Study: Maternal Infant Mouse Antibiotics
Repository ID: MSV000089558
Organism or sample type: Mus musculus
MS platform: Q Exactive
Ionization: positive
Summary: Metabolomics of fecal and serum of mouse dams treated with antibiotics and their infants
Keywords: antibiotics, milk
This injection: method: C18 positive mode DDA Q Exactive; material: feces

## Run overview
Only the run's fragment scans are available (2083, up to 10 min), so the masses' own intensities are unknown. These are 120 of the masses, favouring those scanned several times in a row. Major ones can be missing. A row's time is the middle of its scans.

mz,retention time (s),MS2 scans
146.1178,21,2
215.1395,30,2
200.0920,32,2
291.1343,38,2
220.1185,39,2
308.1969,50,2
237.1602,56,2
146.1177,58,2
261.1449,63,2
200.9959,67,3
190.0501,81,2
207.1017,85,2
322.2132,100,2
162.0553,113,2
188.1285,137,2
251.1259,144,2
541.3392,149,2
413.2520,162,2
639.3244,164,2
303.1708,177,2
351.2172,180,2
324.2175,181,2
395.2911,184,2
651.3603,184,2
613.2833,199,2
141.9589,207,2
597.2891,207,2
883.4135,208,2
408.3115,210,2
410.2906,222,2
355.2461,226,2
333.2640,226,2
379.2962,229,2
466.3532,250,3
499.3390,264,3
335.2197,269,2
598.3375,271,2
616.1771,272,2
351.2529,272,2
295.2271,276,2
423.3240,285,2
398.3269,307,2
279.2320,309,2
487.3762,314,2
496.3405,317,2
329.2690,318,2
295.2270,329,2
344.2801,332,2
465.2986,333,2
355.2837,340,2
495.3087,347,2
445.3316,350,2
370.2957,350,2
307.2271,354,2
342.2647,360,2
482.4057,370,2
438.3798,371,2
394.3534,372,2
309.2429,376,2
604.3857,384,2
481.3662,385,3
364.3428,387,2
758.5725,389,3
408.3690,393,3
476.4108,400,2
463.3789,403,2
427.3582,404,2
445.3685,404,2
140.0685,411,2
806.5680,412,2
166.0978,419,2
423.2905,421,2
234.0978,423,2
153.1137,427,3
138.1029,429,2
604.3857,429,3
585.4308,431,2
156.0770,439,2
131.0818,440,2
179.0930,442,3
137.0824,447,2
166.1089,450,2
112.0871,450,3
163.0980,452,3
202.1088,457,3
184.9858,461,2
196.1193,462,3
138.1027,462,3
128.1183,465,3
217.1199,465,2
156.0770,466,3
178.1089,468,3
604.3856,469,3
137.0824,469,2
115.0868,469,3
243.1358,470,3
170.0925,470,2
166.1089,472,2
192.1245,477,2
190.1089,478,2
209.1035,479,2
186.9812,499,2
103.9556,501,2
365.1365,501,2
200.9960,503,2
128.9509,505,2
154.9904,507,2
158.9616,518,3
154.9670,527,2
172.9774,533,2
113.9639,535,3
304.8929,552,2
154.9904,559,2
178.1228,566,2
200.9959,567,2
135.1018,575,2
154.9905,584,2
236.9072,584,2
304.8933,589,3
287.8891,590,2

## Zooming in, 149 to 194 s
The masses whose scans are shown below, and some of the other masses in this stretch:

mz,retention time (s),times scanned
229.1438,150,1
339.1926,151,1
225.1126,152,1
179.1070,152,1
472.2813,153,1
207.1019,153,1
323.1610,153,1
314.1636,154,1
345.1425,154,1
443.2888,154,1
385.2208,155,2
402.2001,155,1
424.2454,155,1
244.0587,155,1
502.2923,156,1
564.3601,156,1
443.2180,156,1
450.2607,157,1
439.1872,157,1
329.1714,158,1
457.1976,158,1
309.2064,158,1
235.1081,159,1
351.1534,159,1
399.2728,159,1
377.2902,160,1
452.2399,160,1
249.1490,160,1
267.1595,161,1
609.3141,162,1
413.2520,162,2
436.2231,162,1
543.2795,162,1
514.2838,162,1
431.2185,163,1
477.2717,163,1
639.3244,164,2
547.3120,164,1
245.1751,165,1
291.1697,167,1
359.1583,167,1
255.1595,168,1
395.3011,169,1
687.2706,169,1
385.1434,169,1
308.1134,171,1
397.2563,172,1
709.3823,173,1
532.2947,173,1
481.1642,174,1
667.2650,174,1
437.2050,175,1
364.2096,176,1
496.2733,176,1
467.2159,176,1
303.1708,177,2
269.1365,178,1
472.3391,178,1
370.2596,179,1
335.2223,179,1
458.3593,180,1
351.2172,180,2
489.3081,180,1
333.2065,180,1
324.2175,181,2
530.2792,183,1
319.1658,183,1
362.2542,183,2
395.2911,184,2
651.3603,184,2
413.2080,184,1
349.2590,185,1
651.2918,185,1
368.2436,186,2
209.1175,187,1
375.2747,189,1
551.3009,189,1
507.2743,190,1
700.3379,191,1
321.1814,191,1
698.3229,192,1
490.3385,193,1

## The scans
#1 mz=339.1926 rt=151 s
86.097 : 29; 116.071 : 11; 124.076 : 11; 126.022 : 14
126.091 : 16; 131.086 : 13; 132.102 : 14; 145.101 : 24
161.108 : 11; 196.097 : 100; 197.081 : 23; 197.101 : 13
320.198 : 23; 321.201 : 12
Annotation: Low-mass fragments fit 161.108 C10H13N2+, 145.101 C11H13+, 132.102 C6H14NO2+, 131.086 C10H11+, 126.091 C7H12NO+, 124.076 C7H10NO+, 116.071 C5H10NO2+, 86.097 C5H12N+. Often a marker: 86.097 (leucine or isoleucine immonium); isomers are possible. Tentative formulas, best first: C17H27N2O5+ 0.09. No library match.

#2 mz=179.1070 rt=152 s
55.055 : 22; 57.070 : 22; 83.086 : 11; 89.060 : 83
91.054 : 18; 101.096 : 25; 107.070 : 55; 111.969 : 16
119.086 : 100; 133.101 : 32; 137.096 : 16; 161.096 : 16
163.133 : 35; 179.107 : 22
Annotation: C11H15O2+; most likely C11H14O2 as [M+H]+. No structure assigned.
Peak assignments:
- m/z 55.055 C4H7+
- m/z 57.070 C4H9+
- m/z 83.086 C6H11+ (C5H4O2 lost)
- m/z 91.054 C7H7+ (C4H8O2 lost)
- m/z 119.086 C9H11+ (C2H4O2 lost)
- m/z 133.101 C10H13+ (CH2O2 lost)
- m/z 137.096 C9H13O+ (C2H2O lost)
- m/z 161.096 C11H13O+ (H2O lost)
- m/z 179.107 C11H15O2+ (precursor)

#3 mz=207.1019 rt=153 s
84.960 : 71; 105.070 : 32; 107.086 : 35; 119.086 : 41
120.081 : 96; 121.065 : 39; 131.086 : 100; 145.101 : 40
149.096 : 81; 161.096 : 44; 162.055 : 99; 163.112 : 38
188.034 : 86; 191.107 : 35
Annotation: Losses from the precursor: CO2 to 163.112, CH2O2 to 161.096. Low-mass fragments fit 163.112 C11H15O+, 149.096 C10H13O+, 145.101 C11H13+, 131.086 C10H11+, 121.065 C8H9O+, 119.086 C9H11+, 107.086 C8H11+, 105.070 C8H9+. No confident formula. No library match.

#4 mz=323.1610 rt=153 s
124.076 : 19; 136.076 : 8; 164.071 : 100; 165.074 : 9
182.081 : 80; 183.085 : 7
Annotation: Ion formula probably C16H23N2O5+.
Peak assignments:
- m/z 124.076 C7H10NO+
- m/z 136.076 C8H10NO+
- m/z 164.071 C9H10NO2+
- m/z 182.081 C9H12NO3+

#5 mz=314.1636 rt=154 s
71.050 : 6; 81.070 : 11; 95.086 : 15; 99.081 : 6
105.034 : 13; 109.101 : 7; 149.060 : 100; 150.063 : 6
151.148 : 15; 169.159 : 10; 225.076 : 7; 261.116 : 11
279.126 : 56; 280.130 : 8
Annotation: Losses from the precursor: H2O + NH3 to 279.126. Low-mass fragments fit 169.159 C11H21O+, 151.148 C11H19+, 109.101 C8H13+, 99.081 C6H11O+, 95.086 C7H11+, 81.070 C6H9+, 71.050 C4H7O+. No confident formula. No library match.

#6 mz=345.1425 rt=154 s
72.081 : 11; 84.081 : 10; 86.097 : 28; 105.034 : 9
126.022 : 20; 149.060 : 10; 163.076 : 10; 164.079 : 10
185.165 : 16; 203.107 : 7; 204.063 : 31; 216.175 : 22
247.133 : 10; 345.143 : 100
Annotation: Ion formula C16H22N2NaO5+; adduct and structure open. This ion alone may not settle the call.
Peak assignments:
- m/z 72.081 C4H10N+
- m/z 84.081 C5H10N+
- m/z 86.097 C5H12N+
- m/z 105.034 C7H5O+
- m/z 149.060 C9H9O2+
- m/z 163.076 C10H11O2+
- m/z 203.107 C13H15O2+
- m/z 204.063 C9H11NNaO3+
- m/z 247.133 C15H19O3+ (CH3N2NaO2 lost)
- m/z 345.143 C16H22N2NaO5+ (precursor)

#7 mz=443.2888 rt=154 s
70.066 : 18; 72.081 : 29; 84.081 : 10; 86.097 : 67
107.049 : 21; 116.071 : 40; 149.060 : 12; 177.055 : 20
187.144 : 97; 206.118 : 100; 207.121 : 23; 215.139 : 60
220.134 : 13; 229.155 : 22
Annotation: C21H39N4O6+; most likely C21H38N4O6 as [M+H]+. No structure assigned.
Peak assignments:
- m/z 70.066 C4H8N+
- m/z 72.081 C4H10N+
- m/z 84.081 C5H10N+
- m/z 86.097 C5H12N+
- m/z 107.049 C7H7O+
- m/z 116.071 C5H10NO2+
- m/z 149.060 C9H9O2+
- m/z 177.055 C10H9O3+
- m/z 187.144 C9H19N2O2+
- m/z 206.118 C12H16NO2+
- m/z 215.139 C10H19N2O3+
- m/z 220.134 C13H18NO2+
- m/z 229.155 C11H21N2O3+

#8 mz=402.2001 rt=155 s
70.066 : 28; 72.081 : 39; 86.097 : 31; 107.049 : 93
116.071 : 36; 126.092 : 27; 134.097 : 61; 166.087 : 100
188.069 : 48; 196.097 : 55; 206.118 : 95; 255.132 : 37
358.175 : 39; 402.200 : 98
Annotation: C19H29N3NaO5+; most likely C19H29N3O5 as [M+Na]+. No structure assigned. A better scan would help confirm this.
Structure candidates for C19H29N3O5 [M+Na]+, most likely first:
- Thr-Ile-Phe, CCC(C)C(NC(=O)C(N)C(C)O)C(=O)NC(Cc1ccccc1)C(=O)O: 0.10
- something else: 0.90
Peak assignments:
- m/z 70.066 C4H8N+
- m/z 72.081 C4H10N+
- m/z 86.097 C5H12N+
- m/z 107.049 C7H7O+
- m/z 116.071 C5H10NO2+
- m/z 126.092 C7H12NO+
- m/z 134.097 C9H12N+
- m/z 166.087 C9H12NO2+
- m/z 188.069 C9H11NNaO2+
- m/z 196.097 C10H14NO3+
- m/z 206.118 C12H16NO2+
- m/z 255.132 C10H20N2NaO4+
- m/z 358.175 C17H25N3NaO4+ (C2H4O lost)
- m/z 402.200 C19H29N3NaO5+ (precursor)

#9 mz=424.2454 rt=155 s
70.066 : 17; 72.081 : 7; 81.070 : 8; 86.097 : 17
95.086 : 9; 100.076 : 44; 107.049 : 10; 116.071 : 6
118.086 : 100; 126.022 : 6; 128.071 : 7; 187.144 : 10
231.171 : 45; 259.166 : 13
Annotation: C21H34N3O6+; most likely C21H33N3O6 as [M+H]+. No structure assigned. Class: Carboxylic acids and derivatives.
Peak assignments:
- m/z 70.066 C4H8N+
- m/z 72.081 C4H10N+
- m/z 81.070 C6H9+
- m/z 86.097 C5H12N+
- m/z 95.086 C7H11+
- m/z 100.076 C5H10NO+
- m/z 107.049 C7H7O+
- m/z 116.071 C5H10NO2+
- m/z 118.086 C5H12NO2+
- m/z 128.071 C6H10NO2+
- m/z 187.144 C9H19N2O2+
- m/z 231.171 C11H23N2O3+
- m/z 259.166 C12H23N2O4+

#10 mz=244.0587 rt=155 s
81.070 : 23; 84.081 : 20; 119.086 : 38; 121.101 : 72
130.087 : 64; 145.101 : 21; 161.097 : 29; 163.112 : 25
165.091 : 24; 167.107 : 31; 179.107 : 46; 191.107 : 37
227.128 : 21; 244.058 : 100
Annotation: Ion formula C11H11NNaO4+; adduct and structure open. This ion alone may not settle the call. Much of the strong signal is not assigned to this ion.

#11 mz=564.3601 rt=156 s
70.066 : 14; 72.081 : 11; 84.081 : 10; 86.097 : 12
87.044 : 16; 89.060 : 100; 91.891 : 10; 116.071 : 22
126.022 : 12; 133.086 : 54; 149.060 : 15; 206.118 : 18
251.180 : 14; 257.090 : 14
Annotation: Ion formula probably C24H54NO13+. Class: Organooxygen compounds.
Peak assignments:
- m/z 87.044 C4H7O2+
- m/z 89.060 C4H9O2+
- m/z 133.086 C6H13O3+
- m/z 149.060 C9H9O2+
- m/z 206.118 C12H16NO2+
- m/z 251.180 C19H23+
- m/z 257.090 C11H15NO6+•

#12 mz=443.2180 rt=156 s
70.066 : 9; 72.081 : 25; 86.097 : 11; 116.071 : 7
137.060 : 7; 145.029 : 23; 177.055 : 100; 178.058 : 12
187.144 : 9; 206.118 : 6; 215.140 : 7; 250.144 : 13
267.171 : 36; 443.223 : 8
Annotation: Ion formula C24H31N2O6+; adduct and structure open. Class: Cinnamic acids and derivatives.
Peak assignments:
- m/z 70.066 C4H8N+
- m/z 72.081 C4H10N+
- m/z 86.097 C5H12N+
- m/z 116.071 C5H10NO2+
- m/z 137.060 C8H9O2+
- m/z 145.029 C9H5O2+
- m/z 177.055 C10H9O3+
- m/z 187.144 C9H19N2O2+
- m/z 206.118 C12H16NO2+
- m/z 215.140 C10H19N2O3+
- m/z 250.144 C14H20NO3+
- m/z 267.171 C14H23N2O3+
- m/z 443.223 C24H31N2O6+ (precursor)

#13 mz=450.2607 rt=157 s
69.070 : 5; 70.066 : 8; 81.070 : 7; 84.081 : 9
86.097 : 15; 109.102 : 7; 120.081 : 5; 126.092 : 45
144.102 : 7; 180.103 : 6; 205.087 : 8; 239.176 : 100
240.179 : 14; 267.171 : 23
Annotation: Ion formula probably C23H36N3O6+.
Peak assignments:
- m/z 69.070 C5H9+
- m/z 70.066 C4H8N+
- m/z 81.070 C6H9+
- m/z 84.081 C5H10N+
- m/z 86.097 C5H12N+
- m/z 109.102 C8H13+
- m/z 120.081 C8H10N+
- m/z 126.092 C7H12NO+
- m/z 144.102 C7H14NO2+
- m/z 180.103 C10H14NO2+
- m/z 205.087 C12H13O3+
- m/z 239.176 C13H23N2O2+
- m/z 267.171 C14H23N2O3+

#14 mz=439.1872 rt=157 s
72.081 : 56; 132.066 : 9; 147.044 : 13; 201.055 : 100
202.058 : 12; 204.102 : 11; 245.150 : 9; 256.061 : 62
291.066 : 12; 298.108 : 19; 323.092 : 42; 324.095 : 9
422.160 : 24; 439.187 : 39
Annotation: Ion formula probably C24H27N2O6+.
Peak assignments:
- m/z 72.081 C4H10N+
- m/z 132.066 C5H10NO3+
- m/z 147.044 C9H7O2+
- m/z 201.055 C12H9O3+
- m/z 204.102 C12H14NO2+
- m/z 256.061 C14H10NO4+
- m/z 291.066 C18H11O4+
- m/z 298.108 C17H16NO4+
- m/z 323.092 C19H15O5+
- m/z 422.160 C24H24NO6+ (NH3 lost)
- m/z 439.187 C24H27N2O6+ (precursor)

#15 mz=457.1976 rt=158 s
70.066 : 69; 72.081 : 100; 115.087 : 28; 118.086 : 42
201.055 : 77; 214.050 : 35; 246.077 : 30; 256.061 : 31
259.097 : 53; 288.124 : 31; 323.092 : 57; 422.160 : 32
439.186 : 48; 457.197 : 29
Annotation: C24H29N2O7+; most likely C24H28N2O7 as [M+H]+. No structure assigned.
Structure candidates for C24H28N2O7 [M+H]+, most likely first:
- COc1cc(C2c3cc(O)c(OC)cc3C=C(C(=O)O)C2C(=O)NCCCCN)ccc1O (in silico): 0.15
- something else: 0.85
Peak assignments:
- m/z 70.066 C4H8N+
- m/z 72.081 C4H10N+
- m/z 115.087 C5H11N2O+
- m/z 118.086 C5H12NO2+
- m/z 201.055 C12H9O3+
- m/z 214.050 C12H8NO3+
- m/z 246.077 C13H12NO4+
- m/z 256.061 C14H10NO4+
- m/z 259.097 C15H15O4+
- m/z 288.124 C16H18NO4+
- m/z 323.092 C19H15O5+
- m/z 422.160 C24H24NO6+ (H2O + NH3 lost)
- m/z 439.186 C24H27N2O6+ (H2O lost)
- m/z 457.197 C24H29N2O7+ (precursor)

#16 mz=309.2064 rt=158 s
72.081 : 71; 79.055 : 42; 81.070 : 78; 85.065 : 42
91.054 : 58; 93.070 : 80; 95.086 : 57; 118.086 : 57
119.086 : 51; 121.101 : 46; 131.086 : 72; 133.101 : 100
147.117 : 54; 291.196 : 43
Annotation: Losses from the precursor: H2O to 291.196. Low-mass fragments fit 147.117 C11H15+, 133.101 C10H13+, 131.086 C10H11+, 119.086 C9H11+, 118.086 C5H12NO2+, 95.086 C7H11+, 93.070 C7H9+, 91.054 C7H7+, 85.065 C5H9O+, 81.070 C6H9+, 79.055 C6H7+, 72.081 C4H10N+. Often a marker: 91.054 (benzyl or tropylium); isomers are possible. No confident formula. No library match.

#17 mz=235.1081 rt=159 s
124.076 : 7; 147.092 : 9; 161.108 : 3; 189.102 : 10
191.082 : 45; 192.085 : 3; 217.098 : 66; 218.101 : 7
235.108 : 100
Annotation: Tentatively 4-(2-hydroxyethyl)-6,7-dimethyl-1H-quinoxaline-2,3-dione, Cc1cc2[nH]c(=O)c(=O)n(CCO)c2cc1C (C12H14N2O3, [M+H]+).
Structure candidates for C12H14N2O3 [M+H]+, most likely first:
- 4-(2-hydroxyethyl)-6,7-dimethyl-1H-quinoxaline-2,3-dione, Cc1cc2[nH]c(=O)c(=O)n(CCO)c2cc1C: 0.54
- something else: 0.46
Peak assignments:
- m/z 124.076 C7H10NO+
- m/z 147.092 C9H11N2+ (C3H4O3 lost)
- m/z 161.108 C10H13N2+ (C2H2O3 lost)
- m/z 189.102 C11H13N2O+ (CH2O2 lost)
- m/z 191.082 C10H11N2O2+ (C2H4O lost)
- m/z 217.098 C12H13N2O2+ (H2O lost)
- m/z 235.108 C12H15N2O3+ (precursor)

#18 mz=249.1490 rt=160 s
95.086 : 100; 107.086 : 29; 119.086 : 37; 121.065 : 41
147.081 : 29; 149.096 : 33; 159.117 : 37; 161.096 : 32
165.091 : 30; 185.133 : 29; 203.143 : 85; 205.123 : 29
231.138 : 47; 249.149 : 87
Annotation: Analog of 1,7,7-Trimethyl-1,2,3,3a,5a,6,7,8-Octahydrocyclopenta[c]pentalene-4-Carboxylic Acid (CC1CCC2C(C(=O)O)=CC3CC(C)(C)CC132); mass difference +13.9793, +O -H2. That gives C15H20O3 ([M+H]+). The scaffold is a hypothesis.
Peak assignments:
- m/z 95.086 C7H11+
- m/z 107.086 C8H11+
- m/z 119.086 C9H11+
- m/z 121.065 C8H9O+
- m/z 147.081 C10H11O+
- m/z 149.096 C10H13O+
- m/z 159.117 C12H15+ (C3H6O3 lost)
- m/z 161.096 C11H13O+ (C4H8O2 lost)
- m/z 165.091 C10H13O2+ (C5H8O lost)
- m/z 203.143 C14H19O+ (CH2O2 lost)
- m/z 231.138 C15H19O2+ (H2O lost)
- m/z 249.149 C15H21O3+ (precursor)

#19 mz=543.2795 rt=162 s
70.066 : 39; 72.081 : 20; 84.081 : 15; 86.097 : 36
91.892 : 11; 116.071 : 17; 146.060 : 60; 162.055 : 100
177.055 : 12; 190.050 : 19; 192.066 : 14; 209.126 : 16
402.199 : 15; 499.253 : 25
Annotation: C26H40N4NaO7+; most likely C26H40N4O7 as [M+Na]+. No structure assigned. This ion alone may not settle the call.
Peak assignments:
- m/z 70.066 C4H8N+
- m/z 72.081 C4H10N+
- m/z 84.081 C5H10N+
- m/z 86.097 C5H12N+
- m/z 116.071 C5H10NO2+
- m/z 146.060 C9H8NO+
- m/z 162.055 C9H8NO2+
- m/z 177.055 C10H9O3+
- m/z 190.050 C10H8NO3+
- m/z 192.066 C10H10NO3+
- m/z 209.126 C9H18N2NaO2+
- m/z 499.253 C24H36N4NaO6+ (C2H4O lost)

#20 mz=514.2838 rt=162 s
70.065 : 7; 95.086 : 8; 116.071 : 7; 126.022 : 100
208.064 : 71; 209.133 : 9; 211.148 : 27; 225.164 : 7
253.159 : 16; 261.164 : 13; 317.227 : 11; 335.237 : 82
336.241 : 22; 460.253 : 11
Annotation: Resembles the [M+H]+ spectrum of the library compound (CC(CCC(=O)NCCS(=O)(=O)O)C1C(O)CC2C3C(O)CC4CC(O)CCC4(C)C3CCC21C, m/z 516.2990); the precursor differs by -H2. Ion C26H44NO7S+, neutral C26H43NO7S. Suggests two fewer hydrogens (one more ring or double bond). Treat the relationship as a lead only.
Peak assignments:
- m/z 126.022 C2H8NO3S+
- m/z 208.064 C7H14NO4S+
- m/z 209.133 C16H17+
- m/z 211.148 C16H19+
- m/z 225.164 C17H21+
- m/z 261.164 C20H21+
- m/z 317.227 C24H29+
- m/z 335.237 C24H31O+
- m/z 460.253 C26H38NO4S+ (3 H2O lost)

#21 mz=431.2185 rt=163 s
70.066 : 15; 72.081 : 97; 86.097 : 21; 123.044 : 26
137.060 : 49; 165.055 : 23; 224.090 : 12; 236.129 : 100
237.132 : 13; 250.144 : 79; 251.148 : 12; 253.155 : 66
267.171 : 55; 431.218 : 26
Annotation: C23H31N2O6+; most likely C23H30N2O6 as [M+H]+. No structure assigned.
Structure candidates for C23H30N2O6 [M+H]+, most likely first:
- COc1cc(CCC(=O)NCCCCNC(=O)CCc2ccc(O)c(O)c2)ccc1O (in silico): 0.20
- COc1ccc(CCC(=O)NCCCCNC(=O)CCc2ccc(O)c(O)c2)cc1O (in silico): 0.03
- something else: 0.77
Peak assignments:
- m/z 70.066 C4H8N+
- m/z 72.081 C4H10N+
- m/z 86.097 C5H12N+
- m/z 123.044 C7H7O2+
- m/z 137.060 C8H9O2+
- m/z 165.055 C9H9O3+
- m/z 236.129 C13H18NO3+
- m/z 250.144 C14H20NO3+
- m/z 253.155 C13H21N2O3+
- m/z 267.171 C14H23N2O3+
- m/z 431.218 C23H31N2O6+ (precursor)

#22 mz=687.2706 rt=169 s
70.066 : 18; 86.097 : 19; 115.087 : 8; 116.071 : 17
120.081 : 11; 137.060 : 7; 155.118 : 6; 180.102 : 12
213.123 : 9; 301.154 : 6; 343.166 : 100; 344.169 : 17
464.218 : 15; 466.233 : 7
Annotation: Low-mass fragments fit 155.118 C8H15N2O+, 137.060 C8H9O2+, 120.081 C8H10N+, 116.071 C5H10NO2+, 115.087 C5H11N2O+, 86.097 C5H12N+, 70.066 C4H8N+. Often a marker: 86.097 (leucine or isoleucine immonium), 70.066 (proline immonium); isomers are possible. No confident formula. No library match.

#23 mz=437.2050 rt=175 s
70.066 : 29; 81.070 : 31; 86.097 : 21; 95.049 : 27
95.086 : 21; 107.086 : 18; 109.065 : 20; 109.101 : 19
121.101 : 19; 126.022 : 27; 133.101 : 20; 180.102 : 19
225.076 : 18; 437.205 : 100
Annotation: C23H30N2NaO5+; most likely C23H30N2O5 as [M+Na]+. No structure assigned. Class: Phenols. This ion alone may not settle the call.
Peak assignments:
- m/z 70.066 C4H8N+
- m/z 81.070 C6H9+
- m/z 86.097 C5H12N+
- m/z 95.049 C6H7O+
- m/z 95.086 C7H11+
- m/z 107.086 C8H11+
- m/z 109.065 C7H9O+
- m/z 109.101 C8H13+
- m/z 133.101 C10H13+
- m/z 180.102 C10H14NO2+
- m/z 225.076 C11H13O5+
- m/z 437.205 C23H30N2NaO5+ (precursor)

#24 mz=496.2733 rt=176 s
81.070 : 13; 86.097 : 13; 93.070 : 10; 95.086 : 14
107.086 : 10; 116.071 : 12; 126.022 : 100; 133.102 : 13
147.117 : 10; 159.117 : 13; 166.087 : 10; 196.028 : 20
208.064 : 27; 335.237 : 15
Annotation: Ion formula C26H42NO6S+; adduct and structure open. Class: Steroids and steroid derivatives.
Peak assignments:
- m/z 81.070 C6H9+
- m/z 86.097 C5H12N+
- m/z 93.070 C7H9+
- m/z 95.086 C7H11+
- m/z 107.086 C8H11+
- m/z 116.071 C5H10NO2+
- m/z 126.022 C2H8NO3S+
- m/z 133.102 C10H13+
- m/z 147.117 C11H15+
- m/z 159.117 C12H15+
- m/z 166.087 C9H12NO2+
- m/z 196.028 C5H10NO5S+
- m/z 208.064 C7H14NO4S+
- m/z 335.237 C24H31O+

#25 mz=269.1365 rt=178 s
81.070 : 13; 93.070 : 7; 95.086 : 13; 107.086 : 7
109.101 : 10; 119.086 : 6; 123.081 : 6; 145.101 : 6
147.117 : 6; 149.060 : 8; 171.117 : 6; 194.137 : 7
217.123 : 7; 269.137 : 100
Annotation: C12H22NaO5+; most likely C12H22O5 as [M+Na]+. No structure assigned. This ion alone may not settle the call.
Peak assignments:
- m/z 81.070 C6H9+
- m/z 93.070 C7H9+
- m/z 95.086 C7H11+
- m/z 107.086 C8H11+
- m/z 109.101 C8H13+
- m/z 119.086 C9H11+
- m/z 123.081 C8H11O+
- m/z 145.101 C11H13+
- m/z 147.117 C11H15+
- m/z 149.060 C9H9O2+
- m/z 269.137 C12H22NaO5+ (precursor)

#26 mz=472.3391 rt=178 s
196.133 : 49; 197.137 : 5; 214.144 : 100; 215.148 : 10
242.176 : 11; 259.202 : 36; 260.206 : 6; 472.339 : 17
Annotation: C24H46N3O6+; most likely C24H45N3O6 as [M+H]+. No structure assigned.
Peak assignments:
- m/z 196.133 C11H18NO2+
- m/z 214.144 C11H20NO3+
- m/z 242.176 C13H24NO3+
- m/z 259.202 C13H27N2O3+
- m/z 472.339 C24H46N3O6+ (precursor)

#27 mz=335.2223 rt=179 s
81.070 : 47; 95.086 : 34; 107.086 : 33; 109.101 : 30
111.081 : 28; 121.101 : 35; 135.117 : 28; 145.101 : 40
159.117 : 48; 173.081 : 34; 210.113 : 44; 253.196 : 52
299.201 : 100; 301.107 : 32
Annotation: Ion formula C20H31O4+; adduct and structure open.
Peak assignments:
- m/z 81.070 C6H9+
- m/z 95.086 C7H11+
- m/z 107.086 C8H11+
- m/z 109.101 C8H13+
- m/z 111.081 C7H11O+
- m/z 135.117 C10H15+
- m/z 145.101 C11H13+
- m/z 159.117 C12H15+
- m/z 173.081 C8H13O4+
- m/z 253.196 C19H25+
- m/z 299.201 C20H27O2+ (2 H2O lost)

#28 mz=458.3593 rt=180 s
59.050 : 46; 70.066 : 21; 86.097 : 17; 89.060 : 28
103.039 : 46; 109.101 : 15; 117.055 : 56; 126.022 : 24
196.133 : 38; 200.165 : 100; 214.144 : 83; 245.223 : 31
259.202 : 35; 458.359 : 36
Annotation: Low-mass fragments fit 117.055 C5H9O3+, 109.101 C8H13+, 103.039 C4H7O3+, 89.060 C4H9O2+, 86.097 C5H12N+, 70.066 C4H8N+, 59.050 C3H7O+. Often a marker: 89.060 (polyethylene glycol unit), 86.097 (leucine or isoleucine immonium), 70.066 (proline immonium); isomers are possible. Tentative formulas, best first: C24H48N3O5+ 0.27. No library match.

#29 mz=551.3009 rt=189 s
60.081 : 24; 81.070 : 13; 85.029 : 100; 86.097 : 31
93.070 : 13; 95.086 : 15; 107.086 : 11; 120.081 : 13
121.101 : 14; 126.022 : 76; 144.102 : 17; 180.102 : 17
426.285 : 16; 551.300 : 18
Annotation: Low-mass fragments fit 144.102 C7H14NO2+, 120.081 C8H10N+, 107.086 C8H11+, 95.086 C7H11+, 93.070 C7H9+, 86.097 C5H12N+, 85.029 C4H5O2+, 81.070 C6H9+, 60.081 C3H10N+. Often a marker: 86.097 (leucine or isoleucine immonium), 85.029 (the acylcarnitine marker); isomers are possible. Tentative formulas, best first: C25H47N2O9S+ 0.08. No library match.

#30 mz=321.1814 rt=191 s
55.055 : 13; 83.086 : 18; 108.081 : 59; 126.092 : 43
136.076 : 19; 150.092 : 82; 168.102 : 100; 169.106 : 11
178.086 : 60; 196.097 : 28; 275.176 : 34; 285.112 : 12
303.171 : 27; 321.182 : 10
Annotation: C17H25N2O4+; most likely C17H24N2O4 as [M+H]+. No structure assigned.
Peak assignments:
- m/z 55.055 C4H7+
- m/z 83.086 C6H11+
- m/z 108.081 C7H10N+
- m/z 126.092 C7H12NO+
- m/z 136.076 C8H10NO+
- m/z 150.092 C9H12NO+
- m/z 168.102 C9H14NO2+
- m/z 178.086 C10H12NO2+
- m/z 196.097 C10H14NO3+
- m/z 275.176 C16H23N2O2+ (CH2O2 lost)
- m/z 303.171 C17H23N2O3+ (H2O lost)
- m/z 321.182 C17H25N2O4+ (precursor)

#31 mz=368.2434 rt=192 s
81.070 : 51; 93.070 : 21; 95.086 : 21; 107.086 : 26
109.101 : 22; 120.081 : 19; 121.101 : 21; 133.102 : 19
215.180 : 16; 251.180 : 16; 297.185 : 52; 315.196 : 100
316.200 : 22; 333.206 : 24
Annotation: Ion formula C20H34NO5+; adduct and structure open.
Peak assignments:
- m/z 81.070 C6H9+
- m/z 93.070 C7H9+
- m/z 95.086 C7H11+
- m/z 107.086 C8H11+
- m/z 109.101 C8H13+
- m/z 133.102 C10H13+
- m/z 215.180 C16H23+
- m/z 251.180 C19H23+
- m/z 297.185 C20H25O2+
- m/z 315.196 C20H27O3+ (2 H2O + NH3 lost)
- m/z 333.206 C20H29O4+ (H2O + NH3 lost)

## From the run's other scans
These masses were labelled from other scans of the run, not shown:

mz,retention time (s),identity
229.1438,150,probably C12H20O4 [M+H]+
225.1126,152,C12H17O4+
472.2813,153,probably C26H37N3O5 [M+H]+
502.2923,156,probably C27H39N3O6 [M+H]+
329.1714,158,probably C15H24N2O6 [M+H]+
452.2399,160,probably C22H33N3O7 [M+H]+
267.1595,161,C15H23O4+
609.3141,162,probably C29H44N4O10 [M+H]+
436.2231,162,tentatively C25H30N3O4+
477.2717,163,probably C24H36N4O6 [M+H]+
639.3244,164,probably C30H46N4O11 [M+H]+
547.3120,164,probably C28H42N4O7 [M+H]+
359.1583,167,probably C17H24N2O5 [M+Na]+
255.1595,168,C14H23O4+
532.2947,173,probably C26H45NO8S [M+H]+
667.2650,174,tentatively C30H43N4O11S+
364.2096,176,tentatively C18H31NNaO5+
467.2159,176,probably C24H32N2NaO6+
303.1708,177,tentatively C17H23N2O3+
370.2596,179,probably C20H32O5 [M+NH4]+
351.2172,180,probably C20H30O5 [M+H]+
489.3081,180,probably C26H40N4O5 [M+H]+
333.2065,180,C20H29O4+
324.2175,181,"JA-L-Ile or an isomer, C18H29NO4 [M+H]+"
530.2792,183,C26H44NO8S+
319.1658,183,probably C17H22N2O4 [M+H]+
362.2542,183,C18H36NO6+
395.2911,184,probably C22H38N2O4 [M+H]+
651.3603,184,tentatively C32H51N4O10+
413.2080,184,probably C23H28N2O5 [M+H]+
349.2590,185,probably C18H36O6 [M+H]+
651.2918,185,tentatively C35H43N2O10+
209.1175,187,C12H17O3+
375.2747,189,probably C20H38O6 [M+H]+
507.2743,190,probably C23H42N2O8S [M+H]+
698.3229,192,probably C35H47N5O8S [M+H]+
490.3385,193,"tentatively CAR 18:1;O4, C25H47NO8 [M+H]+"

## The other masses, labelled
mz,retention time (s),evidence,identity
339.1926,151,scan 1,unassigned
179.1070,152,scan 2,probably C11H14O2 [M+H]+
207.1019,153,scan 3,unassigned
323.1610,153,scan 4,tentatively C16H23N2O5+
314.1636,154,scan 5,unassigned
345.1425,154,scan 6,probably C16H22N2NaO5+
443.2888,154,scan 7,probably C21H38N4O6 [M+H]+
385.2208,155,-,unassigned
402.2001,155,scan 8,probably C19H29N3O5 [M+Na]+
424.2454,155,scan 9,probably C21H33N3O6 [M+H]+
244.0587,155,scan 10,probably C11H11NNaO4+ (the spectrum may be mixed)
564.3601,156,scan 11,tentatively C24H54NO13+
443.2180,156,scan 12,C24H31N2O6+
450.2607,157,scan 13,tentatively C23H36N3O6+
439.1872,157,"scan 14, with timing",probably [M+H-H2O]+ of the molecule that gives 457.1976 (C24H28N2O7)
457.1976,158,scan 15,probably C24H28N2O7 [M+H]+
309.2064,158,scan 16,unassigned
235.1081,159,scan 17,"tentatively 4-(2-hydroxyethyl)-6,7-dimethyl-1H-quinoxaline-2,3-dione, C12H14N2O3 [M+H]+"
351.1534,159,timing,probably [M+Na]+ of the molecule that gives 329.1714 (C15H24N2O6)
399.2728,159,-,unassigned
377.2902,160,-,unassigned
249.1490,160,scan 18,probably C15H20O3 [M+H]+
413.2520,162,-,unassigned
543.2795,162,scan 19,probably C26H40N4O7 [M+Na]+
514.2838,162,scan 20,probably C26H43NO7S [M+H]+
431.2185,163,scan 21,probably C23H30N2O6 [M+H]+
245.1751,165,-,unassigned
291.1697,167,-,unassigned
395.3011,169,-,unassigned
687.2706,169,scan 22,unassigned
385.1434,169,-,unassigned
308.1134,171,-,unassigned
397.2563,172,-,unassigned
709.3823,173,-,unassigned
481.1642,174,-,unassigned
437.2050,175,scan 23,probably C23H30N2O5 [M+Na]+
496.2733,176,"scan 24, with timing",probably [M+H-2H2O]+ of the molecule that gives 532.2947 (C26H45NO8S)
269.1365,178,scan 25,probably C12H22O5 [M+Na]+
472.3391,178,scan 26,probably C24H45N3O6 [M+H]+
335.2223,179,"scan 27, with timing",probably [M+H-H2O]+ of the molecule that gives 370.2596 (C20H32O5)
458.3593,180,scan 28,unassigned
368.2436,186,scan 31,C20H34NO5+
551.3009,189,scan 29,unassigned
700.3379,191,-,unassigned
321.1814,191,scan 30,probably C17H24N2O4 [M+H]+

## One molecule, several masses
- At 158 s, 2 masses probably come from one molecule, C15H24N2O6: 329.1714 [M+H]+ and 351.1534 [M+Na]+.
- At 158 s, 2 masses probably come from one molecule, C24H28N2O7: 457.1976 [M+H]+ and 439.1872 [M+H-H2O]+.
- At 173 s, 2 masses probably come from one molecule, C26H45NO8S: 532.2947 [M+H]+ and 496.2733 [M+H-2H2O]+.
- At 179 s, 2 masses probably come from one molecule, C20H32O5: 370.2596 [M+NH4]+ and 335.2223 [M+H-H2O]+.